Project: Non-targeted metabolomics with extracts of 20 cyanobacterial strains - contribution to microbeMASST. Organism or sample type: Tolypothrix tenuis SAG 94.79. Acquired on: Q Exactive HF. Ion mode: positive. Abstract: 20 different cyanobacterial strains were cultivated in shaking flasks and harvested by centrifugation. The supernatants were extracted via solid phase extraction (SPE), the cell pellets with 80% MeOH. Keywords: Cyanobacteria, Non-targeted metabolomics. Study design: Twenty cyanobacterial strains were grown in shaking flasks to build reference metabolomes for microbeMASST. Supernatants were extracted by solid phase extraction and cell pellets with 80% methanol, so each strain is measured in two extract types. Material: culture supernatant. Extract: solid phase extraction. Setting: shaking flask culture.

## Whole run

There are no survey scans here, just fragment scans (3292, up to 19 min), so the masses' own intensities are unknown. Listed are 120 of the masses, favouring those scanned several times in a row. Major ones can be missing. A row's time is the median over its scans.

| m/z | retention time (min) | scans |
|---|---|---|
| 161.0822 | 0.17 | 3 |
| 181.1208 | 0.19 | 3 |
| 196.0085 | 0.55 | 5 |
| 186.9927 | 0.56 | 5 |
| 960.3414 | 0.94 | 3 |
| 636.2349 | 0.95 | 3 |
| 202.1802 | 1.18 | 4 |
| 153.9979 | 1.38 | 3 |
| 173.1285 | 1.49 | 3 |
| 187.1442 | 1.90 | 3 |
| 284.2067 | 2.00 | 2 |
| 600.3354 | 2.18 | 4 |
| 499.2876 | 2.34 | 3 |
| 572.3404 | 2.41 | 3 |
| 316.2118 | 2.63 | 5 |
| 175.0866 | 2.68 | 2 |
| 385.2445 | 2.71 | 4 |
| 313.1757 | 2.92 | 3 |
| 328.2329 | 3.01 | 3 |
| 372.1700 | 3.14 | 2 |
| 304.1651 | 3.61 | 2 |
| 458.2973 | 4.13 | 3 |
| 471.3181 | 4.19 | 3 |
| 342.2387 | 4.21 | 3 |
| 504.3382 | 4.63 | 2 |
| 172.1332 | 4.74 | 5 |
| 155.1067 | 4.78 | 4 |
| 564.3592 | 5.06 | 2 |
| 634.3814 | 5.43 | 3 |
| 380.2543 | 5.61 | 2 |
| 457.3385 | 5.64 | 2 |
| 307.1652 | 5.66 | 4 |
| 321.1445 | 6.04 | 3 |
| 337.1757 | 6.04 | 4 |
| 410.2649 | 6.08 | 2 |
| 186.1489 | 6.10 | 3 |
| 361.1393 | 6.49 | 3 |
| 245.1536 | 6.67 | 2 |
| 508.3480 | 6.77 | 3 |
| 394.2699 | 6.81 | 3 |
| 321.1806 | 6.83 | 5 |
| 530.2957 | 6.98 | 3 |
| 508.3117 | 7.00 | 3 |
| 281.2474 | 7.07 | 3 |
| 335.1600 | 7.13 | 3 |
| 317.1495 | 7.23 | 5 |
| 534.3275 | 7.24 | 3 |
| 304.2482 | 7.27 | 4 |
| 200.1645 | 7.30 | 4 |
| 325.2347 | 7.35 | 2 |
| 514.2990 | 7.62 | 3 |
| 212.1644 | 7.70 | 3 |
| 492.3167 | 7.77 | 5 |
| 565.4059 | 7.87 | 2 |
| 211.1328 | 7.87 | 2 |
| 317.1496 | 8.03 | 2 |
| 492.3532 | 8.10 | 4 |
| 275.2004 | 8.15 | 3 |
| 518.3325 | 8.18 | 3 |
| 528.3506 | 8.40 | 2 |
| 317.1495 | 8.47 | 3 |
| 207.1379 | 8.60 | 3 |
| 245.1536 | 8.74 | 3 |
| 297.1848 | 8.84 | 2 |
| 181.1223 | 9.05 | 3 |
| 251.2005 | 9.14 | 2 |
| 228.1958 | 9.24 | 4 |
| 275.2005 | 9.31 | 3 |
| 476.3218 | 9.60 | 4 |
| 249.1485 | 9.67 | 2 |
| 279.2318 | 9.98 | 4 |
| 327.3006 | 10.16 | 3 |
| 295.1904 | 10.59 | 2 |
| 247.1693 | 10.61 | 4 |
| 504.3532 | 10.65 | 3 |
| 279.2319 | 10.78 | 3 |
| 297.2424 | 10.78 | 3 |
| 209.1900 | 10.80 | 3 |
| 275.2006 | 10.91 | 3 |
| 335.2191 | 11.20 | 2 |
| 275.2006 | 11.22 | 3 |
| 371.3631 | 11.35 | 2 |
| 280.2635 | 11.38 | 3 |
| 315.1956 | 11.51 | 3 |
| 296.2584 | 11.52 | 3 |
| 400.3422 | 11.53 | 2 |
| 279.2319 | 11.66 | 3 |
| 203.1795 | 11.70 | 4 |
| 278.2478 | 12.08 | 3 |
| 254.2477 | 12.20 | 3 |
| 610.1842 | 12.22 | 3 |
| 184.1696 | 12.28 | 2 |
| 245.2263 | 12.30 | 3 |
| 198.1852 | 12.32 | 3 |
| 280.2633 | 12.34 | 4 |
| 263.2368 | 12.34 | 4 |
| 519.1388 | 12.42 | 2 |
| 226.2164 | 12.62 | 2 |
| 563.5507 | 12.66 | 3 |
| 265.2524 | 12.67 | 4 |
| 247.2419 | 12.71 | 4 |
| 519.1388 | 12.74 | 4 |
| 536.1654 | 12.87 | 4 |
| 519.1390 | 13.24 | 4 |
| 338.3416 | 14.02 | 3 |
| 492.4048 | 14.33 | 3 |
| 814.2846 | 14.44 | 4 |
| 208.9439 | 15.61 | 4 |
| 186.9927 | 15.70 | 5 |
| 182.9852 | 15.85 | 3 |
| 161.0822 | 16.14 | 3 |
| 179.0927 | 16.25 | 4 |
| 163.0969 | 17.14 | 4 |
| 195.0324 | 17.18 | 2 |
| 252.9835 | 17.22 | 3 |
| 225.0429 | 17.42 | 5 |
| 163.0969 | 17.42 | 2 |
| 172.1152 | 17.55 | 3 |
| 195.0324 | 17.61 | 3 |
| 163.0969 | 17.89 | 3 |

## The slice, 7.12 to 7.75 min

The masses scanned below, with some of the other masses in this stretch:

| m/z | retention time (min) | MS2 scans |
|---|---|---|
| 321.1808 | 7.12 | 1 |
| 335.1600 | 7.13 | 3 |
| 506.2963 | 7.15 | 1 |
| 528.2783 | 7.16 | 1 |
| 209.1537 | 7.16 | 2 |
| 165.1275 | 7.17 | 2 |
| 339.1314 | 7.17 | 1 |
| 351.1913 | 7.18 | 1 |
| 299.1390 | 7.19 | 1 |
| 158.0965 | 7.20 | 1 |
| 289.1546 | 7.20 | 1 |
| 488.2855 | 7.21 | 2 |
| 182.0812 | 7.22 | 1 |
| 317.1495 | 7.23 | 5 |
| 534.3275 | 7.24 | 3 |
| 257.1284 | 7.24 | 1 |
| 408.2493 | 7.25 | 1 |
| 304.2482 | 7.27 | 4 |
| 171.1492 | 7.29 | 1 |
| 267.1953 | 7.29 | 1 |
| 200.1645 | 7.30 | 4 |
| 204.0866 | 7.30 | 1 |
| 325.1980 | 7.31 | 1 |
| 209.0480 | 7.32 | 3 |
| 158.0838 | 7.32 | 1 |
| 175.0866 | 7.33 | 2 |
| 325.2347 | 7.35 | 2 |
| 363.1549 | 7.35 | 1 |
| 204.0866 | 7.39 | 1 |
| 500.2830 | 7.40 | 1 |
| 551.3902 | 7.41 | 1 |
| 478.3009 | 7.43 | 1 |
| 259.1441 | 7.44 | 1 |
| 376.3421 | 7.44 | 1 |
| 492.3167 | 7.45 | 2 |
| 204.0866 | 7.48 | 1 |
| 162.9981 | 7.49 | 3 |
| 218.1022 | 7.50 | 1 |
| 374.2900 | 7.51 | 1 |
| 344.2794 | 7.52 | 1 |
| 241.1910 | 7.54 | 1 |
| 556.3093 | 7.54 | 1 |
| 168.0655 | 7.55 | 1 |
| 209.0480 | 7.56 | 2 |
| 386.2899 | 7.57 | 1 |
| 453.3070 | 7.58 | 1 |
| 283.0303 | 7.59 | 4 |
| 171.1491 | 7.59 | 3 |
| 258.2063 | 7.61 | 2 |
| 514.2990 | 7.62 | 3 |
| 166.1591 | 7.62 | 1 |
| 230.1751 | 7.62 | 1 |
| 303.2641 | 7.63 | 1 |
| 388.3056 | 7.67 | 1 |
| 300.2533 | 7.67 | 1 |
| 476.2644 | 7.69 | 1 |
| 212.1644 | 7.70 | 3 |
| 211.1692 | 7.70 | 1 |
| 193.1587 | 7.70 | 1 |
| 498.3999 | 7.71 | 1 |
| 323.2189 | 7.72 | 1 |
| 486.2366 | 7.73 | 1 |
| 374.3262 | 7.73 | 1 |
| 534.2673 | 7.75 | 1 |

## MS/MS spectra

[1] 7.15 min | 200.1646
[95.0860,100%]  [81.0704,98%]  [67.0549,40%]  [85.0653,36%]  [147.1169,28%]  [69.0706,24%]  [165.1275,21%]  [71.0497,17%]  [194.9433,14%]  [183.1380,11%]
Ion formula C11H22NO2+; adduct and structure open.
Peak assignments:
- 183.1380: C11H19O2+ (loss of NH3)
- 165.1275: C11H17O+ (loss of H2O + NH3)
- 147.1169: C11H15+ (loss of 2 H2O + NH3)
- 95.0860: C7H11+
- 85.0653: C5H9O+
- 81.0704: C6H9+
- 71.0497: C4H7O+
- 69.0706: C5H9+
- 67.0549: C5H7+

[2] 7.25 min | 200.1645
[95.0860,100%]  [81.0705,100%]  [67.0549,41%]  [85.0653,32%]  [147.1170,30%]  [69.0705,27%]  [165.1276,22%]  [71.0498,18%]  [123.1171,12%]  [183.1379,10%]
Ion formula C11H22NO2+; adduct and structure open.
Peak assignments:
- 183.1379: C11H19O2+ (loss of NH3)
- 165.1276: C11H17O+ (loss of H2O + NH3)
- 147.1170: C11H15+ (loss of 2 H2O + NH3)
- 123.1171: C9H15+ (loss of C2H7NO2)
- 95.0860: C7H11+
- 85.0653: C5H9O+
- 81.0705: C6H9+
- 71.0498: C4H7O+
- 69.0705: C5H9+
- 67.0549: C5H7+

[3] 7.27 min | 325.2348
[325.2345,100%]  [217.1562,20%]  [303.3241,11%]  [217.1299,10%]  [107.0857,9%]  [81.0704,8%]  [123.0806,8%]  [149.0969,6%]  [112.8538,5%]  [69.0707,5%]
By mass alone: 123.0806 C8H11O+, 107.0857 C8H11+, 81.0704 C6H9+. No formula scored well. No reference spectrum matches.

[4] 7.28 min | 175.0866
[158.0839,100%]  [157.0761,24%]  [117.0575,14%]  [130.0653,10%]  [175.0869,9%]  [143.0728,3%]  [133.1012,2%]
C10H11N2O+; most likely C10H10N2O as [M+H]+. No structure assigned.
Peak assignments:
- 175.0869: C10H11N2O+ (precursor)
- 158.0839: C10H10N2+•
- 157.0761: C10H9N2+ (loss of H2O)
- 130.0653: C9H8N+ (loss of CH3NO)
- 117.0575: C8H7N+•
Ranked candidates for C10H10N2O [M+H]+:
- (NE)-N-[2-(1H-indol-3-yl)ethylidene]hydroxylamine, ON=CCc1c[nH]c2ccccc12: 0.45
- something else: 0.55

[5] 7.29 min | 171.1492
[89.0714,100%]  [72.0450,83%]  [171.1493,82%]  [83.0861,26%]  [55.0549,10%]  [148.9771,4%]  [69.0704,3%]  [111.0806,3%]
C9H19N2O+; most likely C9H18N2O as [M+H]+. No structure assigned.
Peak assignments:
- 171.1493: C9H19N2O+ (precursor)
- 89.0714: C3H9N2O+ (loss of C6H10)
- 83.0861: C6H11+ (loss of C3H8N2O)
- 72.0450: C3H6NO+ (loss of C6H13N)
- 55.0549: C4H7+
Ranked candidates for C9H18N2O [M+H]+:
- 3-Cyclohexyl-1,1-dimethylurea, CN(C)C(=O)NC1CCCCC1: 0.28
- something else: 0.72

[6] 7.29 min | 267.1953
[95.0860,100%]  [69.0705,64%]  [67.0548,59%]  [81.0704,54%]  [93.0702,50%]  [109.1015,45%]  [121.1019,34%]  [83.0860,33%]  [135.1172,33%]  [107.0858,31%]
Ion formula C16H27O3+; adduct and structure open.
Peak assignments:
- 135.1172: C10H15+
- 121.1019: C9H13+
- 109.1015: C8H13+
- 107.0858: C8H11+
- 95.0860: C7H11+
- 93.0702: C7H9+
- 83.0860: C6H11+
- 81.0704: C6H9+
- 69.0705: C5H9+
- 67.0548: C5H7+

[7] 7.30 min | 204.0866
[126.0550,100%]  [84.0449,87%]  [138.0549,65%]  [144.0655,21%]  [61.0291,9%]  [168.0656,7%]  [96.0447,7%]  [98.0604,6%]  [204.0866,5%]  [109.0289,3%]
Ion formula C8H14NO5+; adduct and structure open. Likely class: Organooxygen compounds.
Peak assignments:
- 204.0866: C8H14NO5+ (precursor)
- 168.0656: C8H10NO3+ (loss of 2 H2O)
- 144.0655: C6H10NO3+ (loss of C2H4O2)
- 138.0549: C7H8NO2+
- 126.0550: C6H8NO2+ (loss of C2H6O3)
- 98.0604: C5H8NO+
- 96.0447: C5H6NO+
- 84.0449: C4H6NO+
- 61.0291: C2H5O2+

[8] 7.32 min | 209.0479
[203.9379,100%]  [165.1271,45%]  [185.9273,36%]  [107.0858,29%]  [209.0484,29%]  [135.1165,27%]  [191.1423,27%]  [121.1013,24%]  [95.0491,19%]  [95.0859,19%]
Likely inorganic or metal-containing ion. A better scan would help confirm this.

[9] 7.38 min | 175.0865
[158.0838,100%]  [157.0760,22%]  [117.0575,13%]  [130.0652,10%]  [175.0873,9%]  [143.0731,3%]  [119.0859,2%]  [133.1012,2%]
C10H11N2O+; most likely C10H10N2O as [M+H]+. No structure assigned.
Peak assignments:
- 175.0873: C10H11N2O+ (precursor)
- 158.0838: C10H10N2+•
- 157.0760: C10H9N2+ (loss of H2O)
- 130.0652: C9H8N+ (loss of CH3NO)
- 117.0575: C8H7N+•
Ranked candidates for C10H10N2O [M+H]+:
- (NE)-N-[2-(1H-indol-3-yl)ethylidene]hydroxylamine, ON=CCc1c[nH]c2ccccc12: 0.45
- something else: 0.55

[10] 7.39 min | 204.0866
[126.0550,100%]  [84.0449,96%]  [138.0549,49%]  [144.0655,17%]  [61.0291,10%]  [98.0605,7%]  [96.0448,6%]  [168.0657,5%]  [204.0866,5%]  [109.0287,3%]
Ion formula C8H14NO5+; adduct and structure open.
Peak assignments:
- 204.0866: C8H14NO5+ (precursor)
- 168.0657: C8H10NO3+ (loss of 2 H2O)
- 144.0655: C6H10NO3+ (loss of C2H4O2)
- 138.0549: C7H8NO2+
- 126.0550: C6H8NO2+ (loss of C2H6O3)
- 98.0605: C5H8NO+
- 96.0448: C5H6NO+
- 84.0449: C4H6NO+
- 61.0291: C2H5O2+

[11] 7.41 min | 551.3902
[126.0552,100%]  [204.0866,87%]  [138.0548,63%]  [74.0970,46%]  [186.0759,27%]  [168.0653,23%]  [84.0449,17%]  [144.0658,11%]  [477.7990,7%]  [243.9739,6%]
By mass alone: 144.0658 C6H10NO3+, 138.0548 C7H8NO2+, 126.0552 C6H8NO2+, 84.0449 C4H6NO+, 74.0970 C4H12N+. No formula scored well. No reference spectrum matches.

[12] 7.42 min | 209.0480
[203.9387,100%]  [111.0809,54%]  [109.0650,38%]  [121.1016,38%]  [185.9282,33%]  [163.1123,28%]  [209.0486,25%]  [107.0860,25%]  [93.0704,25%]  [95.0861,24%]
Likely inorganic or metal-containing ion. A better scan would help confirm this.

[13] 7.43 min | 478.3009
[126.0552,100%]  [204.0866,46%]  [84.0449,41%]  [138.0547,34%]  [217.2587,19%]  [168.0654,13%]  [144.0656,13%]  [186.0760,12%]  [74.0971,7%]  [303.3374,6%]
Tentative formulas, best first: C23H44NO9+ 0.65. If C23H44NO9+: peaks explained: 204.0866 C8H14NO5+, 186.0760 C8H12NO4+, 168.0654 C8H10NO3+. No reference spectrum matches.

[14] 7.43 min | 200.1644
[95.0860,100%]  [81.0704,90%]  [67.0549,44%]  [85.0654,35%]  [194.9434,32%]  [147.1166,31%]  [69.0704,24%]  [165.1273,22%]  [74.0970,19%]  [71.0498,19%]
Ion formula C11H22NO2+; adduct and structure open.
Peak assignments:
- 165.1273: C11H17O+ (loss of H2O + NH3)
- 147.1166: C11H15+ (loss of 2 H2O + NH3)
- 95.0860: C7H11+
- 85.0654: C5H9O+
- 81.0704: C6H9+
- 74.0970: C4H12N+
- 71.0498: C4H7O+
- 69.0704: C5H9+
- 67.0549: C5H7+

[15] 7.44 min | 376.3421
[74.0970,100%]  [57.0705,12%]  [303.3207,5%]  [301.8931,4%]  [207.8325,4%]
Ion formula C21H46NO4+; adduct and structure open.
Peak assignments:
- 74.0970: C4H12N+
- 57.0705: C4H9+

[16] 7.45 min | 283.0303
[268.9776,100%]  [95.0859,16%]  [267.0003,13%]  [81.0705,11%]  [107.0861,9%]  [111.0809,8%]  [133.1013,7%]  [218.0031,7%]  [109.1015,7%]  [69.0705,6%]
By mass alone: 81.0705 C6H9+, 69.0705 C5H9+. No formula scored well. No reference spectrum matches.

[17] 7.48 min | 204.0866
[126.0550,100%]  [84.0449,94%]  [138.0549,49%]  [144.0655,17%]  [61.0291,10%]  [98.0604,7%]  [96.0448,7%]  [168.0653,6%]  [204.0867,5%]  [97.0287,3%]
Ion formula C8H14NO5+; adduct and structure open. Likely class: Organooxygen compounds.
Peak assignments:
- 204.0867: C8H14NO5+ (precursor)
- 168.0653: C8H10NO3+ (loss of 2 H2O)
- 144.0655: C6H10NO3+ (loss of C2H4O2)
- 138.0549: C7H8NO2+
- 126.0550: C6H8NO2+ (loss of C2H6O3)
- 98.0604: C5H8NO+
- 96.0448: C5H6NO+
- 84.0449: C4H6NO+
- 61.0291: C2H5O2+

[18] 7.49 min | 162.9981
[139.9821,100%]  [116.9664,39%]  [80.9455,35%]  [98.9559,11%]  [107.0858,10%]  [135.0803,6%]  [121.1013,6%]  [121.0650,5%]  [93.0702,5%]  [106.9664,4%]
Likely inorganic or metal-containing ion.

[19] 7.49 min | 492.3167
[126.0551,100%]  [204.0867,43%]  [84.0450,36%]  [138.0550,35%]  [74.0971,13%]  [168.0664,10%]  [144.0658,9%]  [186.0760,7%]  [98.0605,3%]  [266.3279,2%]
Tentative formulas, best first: C24H46NO9+ 0.89. If C24H46NO9+: fragment formulas: 204.0867 C8H14NO5+, 186.0760 C8H12NO4+, 168.0664 C8H10NO3+. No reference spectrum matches.

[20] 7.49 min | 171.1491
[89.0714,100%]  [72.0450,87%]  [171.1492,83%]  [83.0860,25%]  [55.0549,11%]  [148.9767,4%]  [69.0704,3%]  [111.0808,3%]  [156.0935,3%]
C9H19N2O+; most likely C9H18N2O as [M+H]+. No structure assigned.
Peak assignments:
- 171.1492: C9H19N2O+ (precursor)
- 89.0714: C3H9N2O+ (loss of C6H10)
- 83.0860: C6H11+ (loss of C3H8N2O)
- 72.0450: C3H6NO+ (loss of C6H13N)
- 55.0549: C4H7+
Ranked candidates for C9H18N2O [M+H]+:
- 3-Cyclohexyl-1,1-dimethylurea, CN(C)C(=O)NC1CCCCC1: 0.28
- something else: 0.72

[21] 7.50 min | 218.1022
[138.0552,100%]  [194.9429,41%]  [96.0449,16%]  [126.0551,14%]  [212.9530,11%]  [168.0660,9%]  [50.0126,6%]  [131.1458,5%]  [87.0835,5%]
Ion formula C9H16NO5+; adduct and structure open.
Peak assignments:
- 168.0660: C8H10NO3+
- 138.0552: C7H8NO2+
- 126.0551: C6H8NO2+ (loss of C3H8O3)
- 96.0449: C5H6NO+

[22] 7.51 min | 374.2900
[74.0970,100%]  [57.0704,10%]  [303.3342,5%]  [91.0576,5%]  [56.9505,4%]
Best ion formula, uncertain: C20H40NO5+.
Peak assignments:
- 74.0970: C4H12N+
- 57.0704: C4H9+

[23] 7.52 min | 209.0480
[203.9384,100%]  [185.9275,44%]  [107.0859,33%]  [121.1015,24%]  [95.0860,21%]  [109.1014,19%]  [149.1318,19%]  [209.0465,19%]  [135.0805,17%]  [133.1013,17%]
Likely inorganic or metal-containing ion. A better scan would help confirm this.

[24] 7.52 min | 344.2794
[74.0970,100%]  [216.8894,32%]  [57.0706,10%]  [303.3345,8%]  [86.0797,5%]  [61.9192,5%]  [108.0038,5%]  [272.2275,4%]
Best ion formula, uncertain: C19H38NO4+.
Peak assignments:
- 74.0970: C4H12N+
- 57.0706: C4H9+

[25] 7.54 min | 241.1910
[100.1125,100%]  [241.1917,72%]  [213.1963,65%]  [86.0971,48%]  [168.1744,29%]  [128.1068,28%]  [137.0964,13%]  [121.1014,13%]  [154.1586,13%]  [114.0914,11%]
C13H25N2O2+; most likely C13H24N2O2 as [M+H]+. No structure assigned.
Peak assignments:
- 241.1917: C13H25N2O2+ (precursor)
- 213.1963: C12H25N2O+ (loss of CO)
- 168.1744: C11H22N+ (loss of C2H3NO2)
- 154.1586: C10H20N+ (loss of C3H5NO2)
- 137.0964: C9H13O+
- 128.1068: C7H14NO+
- 121.1014: C9H13+
- 114.0914: C6H12NO+
- 100.1125: C6H14N+
- 86.0971: C5H12N+
Ranked candidates for C13H24N2O2 [M+H]+:
- 1-methyl-3,6-bis(2-methylpropyl)piperazine-2,5-dione, CC(C)CC1NC(=O)C(CC(C)C)N(C)C1=O: 0.35
- CCC(C)C1NC(=O)C(CC(C)C)N(C)C1=O: 0.05
- CCC(C)C1C(=O)NC(CC(C)C)C(=O)N1C: 0.05
- something else: 0.55

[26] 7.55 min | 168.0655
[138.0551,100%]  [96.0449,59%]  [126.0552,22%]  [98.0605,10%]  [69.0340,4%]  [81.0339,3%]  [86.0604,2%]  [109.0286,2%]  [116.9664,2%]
Ion formula C8H10NO3+; adduct and structure open. May be an in-source fragment.
Peak assignments:
- 138.0551: C7H8NO2+ (loss of CH2O)
- 126.0552: C6H8NO2+ (loss of C2H2O)
- 98.0605: C5H8NO+ (loss of C3H2O2)
- 96.0449: C5H6NO+ (loss of C3H4O2)

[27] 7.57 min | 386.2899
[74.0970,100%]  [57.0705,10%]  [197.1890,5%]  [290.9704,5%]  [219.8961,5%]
Best ion formula, uncertain: C21H40NO5+.
Peak assignments:
- 74.0970: C4H12N+
- 57.0705: C4H9+

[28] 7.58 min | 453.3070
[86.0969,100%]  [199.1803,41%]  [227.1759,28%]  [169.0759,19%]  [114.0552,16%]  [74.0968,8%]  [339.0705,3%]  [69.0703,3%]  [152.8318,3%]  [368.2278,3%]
Best ion formula, uncertain: C23H41N4O5+.
Peak assignments:
- 227.1759: C12H23N2O2+
- 199.1803: C11H23N2O+
- 169.0759: C11H9N2+
- 114.0552: C5H8NO2+
- 86.0969: C5H12N+
- 74.0968: C4H12N+

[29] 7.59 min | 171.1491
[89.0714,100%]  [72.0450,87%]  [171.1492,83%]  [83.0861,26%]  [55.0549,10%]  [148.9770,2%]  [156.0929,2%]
C9H19N2O+; most likely C9H18N2O as [M+H]+. No structure assigned.
Peak assignments:
- 171.1492: C9H19N2O+ (precursor)
- 89.0714: C3H9N2O+ (loss of C6H10)
- 83.0861: C6H11+ (loss of C3H8N2O)
- 72.0450: C3H6NO+ (loss of C6H13N)
- 55.0549: C4H7+
Ranked candidates for C9H18N2O [M+H]+:
- 3-Cyclohexyl-1,1-dimethylurea, CN(C)C(=O)NC1CCCCC1: 0.28
- something else: 0.72

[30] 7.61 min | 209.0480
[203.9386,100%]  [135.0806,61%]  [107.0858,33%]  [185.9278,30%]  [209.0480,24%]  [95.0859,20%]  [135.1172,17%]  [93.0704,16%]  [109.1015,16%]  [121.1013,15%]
Likely inorganic or metal-containing ion. A better scan would help confirm this.

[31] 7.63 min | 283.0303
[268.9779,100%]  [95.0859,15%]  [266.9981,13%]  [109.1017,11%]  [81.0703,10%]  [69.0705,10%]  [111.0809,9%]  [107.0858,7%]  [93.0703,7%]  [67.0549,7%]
Likely inorganic or metal-containing ion. A better scan would help confirm this.

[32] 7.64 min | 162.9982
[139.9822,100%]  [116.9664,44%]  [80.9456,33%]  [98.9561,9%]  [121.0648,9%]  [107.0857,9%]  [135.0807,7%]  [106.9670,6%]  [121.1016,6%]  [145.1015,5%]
Likely inorganic or metal-containing ion.

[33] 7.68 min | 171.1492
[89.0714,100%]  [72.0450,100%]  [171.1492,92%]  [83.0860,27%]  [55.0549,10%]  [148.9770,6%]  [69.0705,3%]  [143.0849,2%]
C9H19N2O+; most likely C9H18N2O as [M+H]+. No structure assigned.
Peak assignments:
- 171.1492: C9H19N2O+ (precursor)
- 89.0714: C3H9N2O+ (loss of C6H10)
- 83.0860: C6H11+ (loss of C3H8N2O)
- 72.0450: C3H6NO+ (loss of C6H13N)
- 55.0549: C4H7+
Ranked candidates for C9H18N2O [M+H]+:
- 3-Cyclohexyl-1,1-dimethylurea, CN(C)C(=O)NC1CCCCC1: 0.28
- something else: 0.72

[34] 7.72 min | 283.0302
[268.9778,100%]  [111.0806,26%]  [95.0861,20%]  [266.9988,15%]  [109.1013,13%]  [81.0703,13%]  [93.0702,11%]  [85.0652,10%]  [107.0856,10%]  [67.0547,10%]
By mass alone: 81.0703 C6H9+, 67.0547 C5H7+. No formula scored well. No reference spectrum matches.

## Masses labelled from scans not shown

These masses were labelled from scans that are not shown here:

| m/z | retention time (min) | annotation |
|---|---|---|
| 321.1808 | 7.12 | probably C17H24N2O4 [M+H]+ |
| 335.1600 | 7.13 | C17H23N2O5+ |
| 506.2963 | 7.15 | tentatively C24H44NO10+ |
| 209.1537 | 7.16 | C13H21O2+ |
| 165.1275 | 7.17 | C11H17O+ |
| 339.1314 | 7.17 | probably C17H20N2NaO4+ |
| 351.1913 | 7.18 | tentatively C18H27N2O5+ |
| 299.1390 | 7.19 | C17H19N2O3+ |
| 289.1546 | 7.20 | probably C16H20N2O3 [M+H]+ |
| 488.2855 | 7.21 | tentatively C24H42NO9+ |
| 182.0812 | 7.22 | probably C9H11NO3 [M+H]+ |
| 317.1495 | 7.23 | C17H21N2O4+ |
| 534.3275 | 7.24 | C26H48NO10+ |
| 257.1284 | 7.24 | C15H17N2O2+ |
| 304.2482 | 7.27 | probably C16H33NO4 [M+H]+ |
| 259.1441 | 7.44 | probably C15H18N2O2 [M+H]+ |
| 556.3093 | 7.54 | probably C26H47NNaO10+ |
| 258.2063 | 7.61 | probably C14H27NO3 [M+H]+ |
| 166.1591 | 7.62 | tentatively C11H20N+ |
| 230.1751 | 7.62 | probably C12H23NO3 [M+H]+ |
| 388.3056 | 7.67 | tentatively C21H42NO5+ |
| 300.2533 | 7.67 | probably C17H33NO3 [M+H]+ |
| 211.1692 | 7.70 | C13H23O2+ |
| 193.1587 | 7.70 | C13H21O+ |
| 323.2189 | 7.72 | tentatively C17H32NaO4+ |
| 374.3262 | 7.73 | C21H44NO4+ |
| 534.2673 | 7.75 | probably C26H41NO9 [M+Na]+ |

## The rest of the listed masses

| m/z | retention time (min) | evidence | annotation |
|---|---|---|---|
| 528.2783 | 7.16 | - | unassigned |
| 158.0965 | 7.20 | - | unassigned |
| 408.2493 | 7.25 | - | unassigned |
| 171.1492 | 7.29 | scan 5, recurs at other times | probably C9H18N2O [M+H]+ (perhaps background, or a peak's tail) |
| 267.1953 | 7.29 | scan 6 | C16H27O3+ |
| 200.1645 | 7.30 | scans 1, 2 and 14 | C11H22NO2+ |
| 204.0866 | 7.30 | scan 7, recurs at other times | C8H14NO5+ (perhaps background, or a peak's tail) |
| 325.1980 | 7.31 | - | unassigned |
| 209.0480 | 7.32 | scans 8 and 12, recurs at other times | probably an inorganic or metal-containing ion (perhaps background, or a peak's tail) |
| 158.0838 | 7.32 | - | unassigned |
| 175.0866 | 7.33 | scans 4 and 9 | probably C10H10N2O [M+H]+ |
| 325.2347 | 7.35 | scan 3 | unassigned |
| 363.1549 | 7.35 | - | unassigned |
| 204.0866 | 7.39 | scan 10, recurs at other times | C8H14NO5+ (perhaps background, or a peak's tail) |
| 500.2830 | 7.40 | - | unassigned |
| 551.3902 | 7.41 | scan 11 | unassigned |
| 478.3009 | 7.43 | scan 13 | unassigned |
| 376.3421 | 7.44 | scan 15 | C21H46NO4+ |
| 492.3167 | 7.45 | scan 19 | unassigned |
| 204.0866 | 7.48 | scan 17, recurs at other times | C8H14NO5+ (perhaps background, or a peak's tail) |
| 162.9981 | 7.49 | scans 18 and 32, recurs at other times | probably an inorganic or metal-containing ion (perhaps background, or a peak's tail) |
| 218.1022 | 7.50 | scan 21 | C9H16NO5+ |
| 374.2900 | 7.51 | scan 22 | tentatively C20H40NO5+ |
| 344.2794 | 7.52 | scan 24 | tentatively C19H38NO4+ |
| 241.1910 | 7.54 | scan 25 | probably C13H24N2O2 [M+H]+ |
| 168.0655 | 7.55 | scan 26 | C8H10NO3+ |
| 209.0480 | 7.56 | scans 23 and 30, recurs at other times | probably an inorganic or metal-containing ion (perhaps background, or a peak's tail) |
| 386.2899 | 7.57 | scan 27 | tentatively C21H40NO5+ |
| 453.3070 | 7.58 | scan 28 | tentatively C23H41N4O5+ |
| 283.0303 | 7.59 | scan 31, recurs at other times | probably an inorganic or metal-containing ion (perhaps background, or a peak's tail) |
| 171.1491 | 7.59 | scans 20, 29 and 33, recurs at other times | probably C9H18N2O [M+H]+ (perhaps background, or a peak's tail) |
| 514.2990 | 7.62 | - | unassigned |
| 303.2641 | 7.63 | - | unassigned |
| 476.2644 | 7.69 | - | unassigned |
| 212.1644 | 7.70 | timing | probably [M+H-H2O]+ of the molecule that gives 230.1751 (C12H23NO3) |
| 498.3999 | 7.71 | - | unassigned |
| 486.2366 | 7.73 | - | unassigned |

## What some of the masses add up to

- At 7.62 min, 2 masses probably come from one molecule, C12H23NO3: 230.1751 [M+H]+ and 212.1644 [M+H-H2O]+.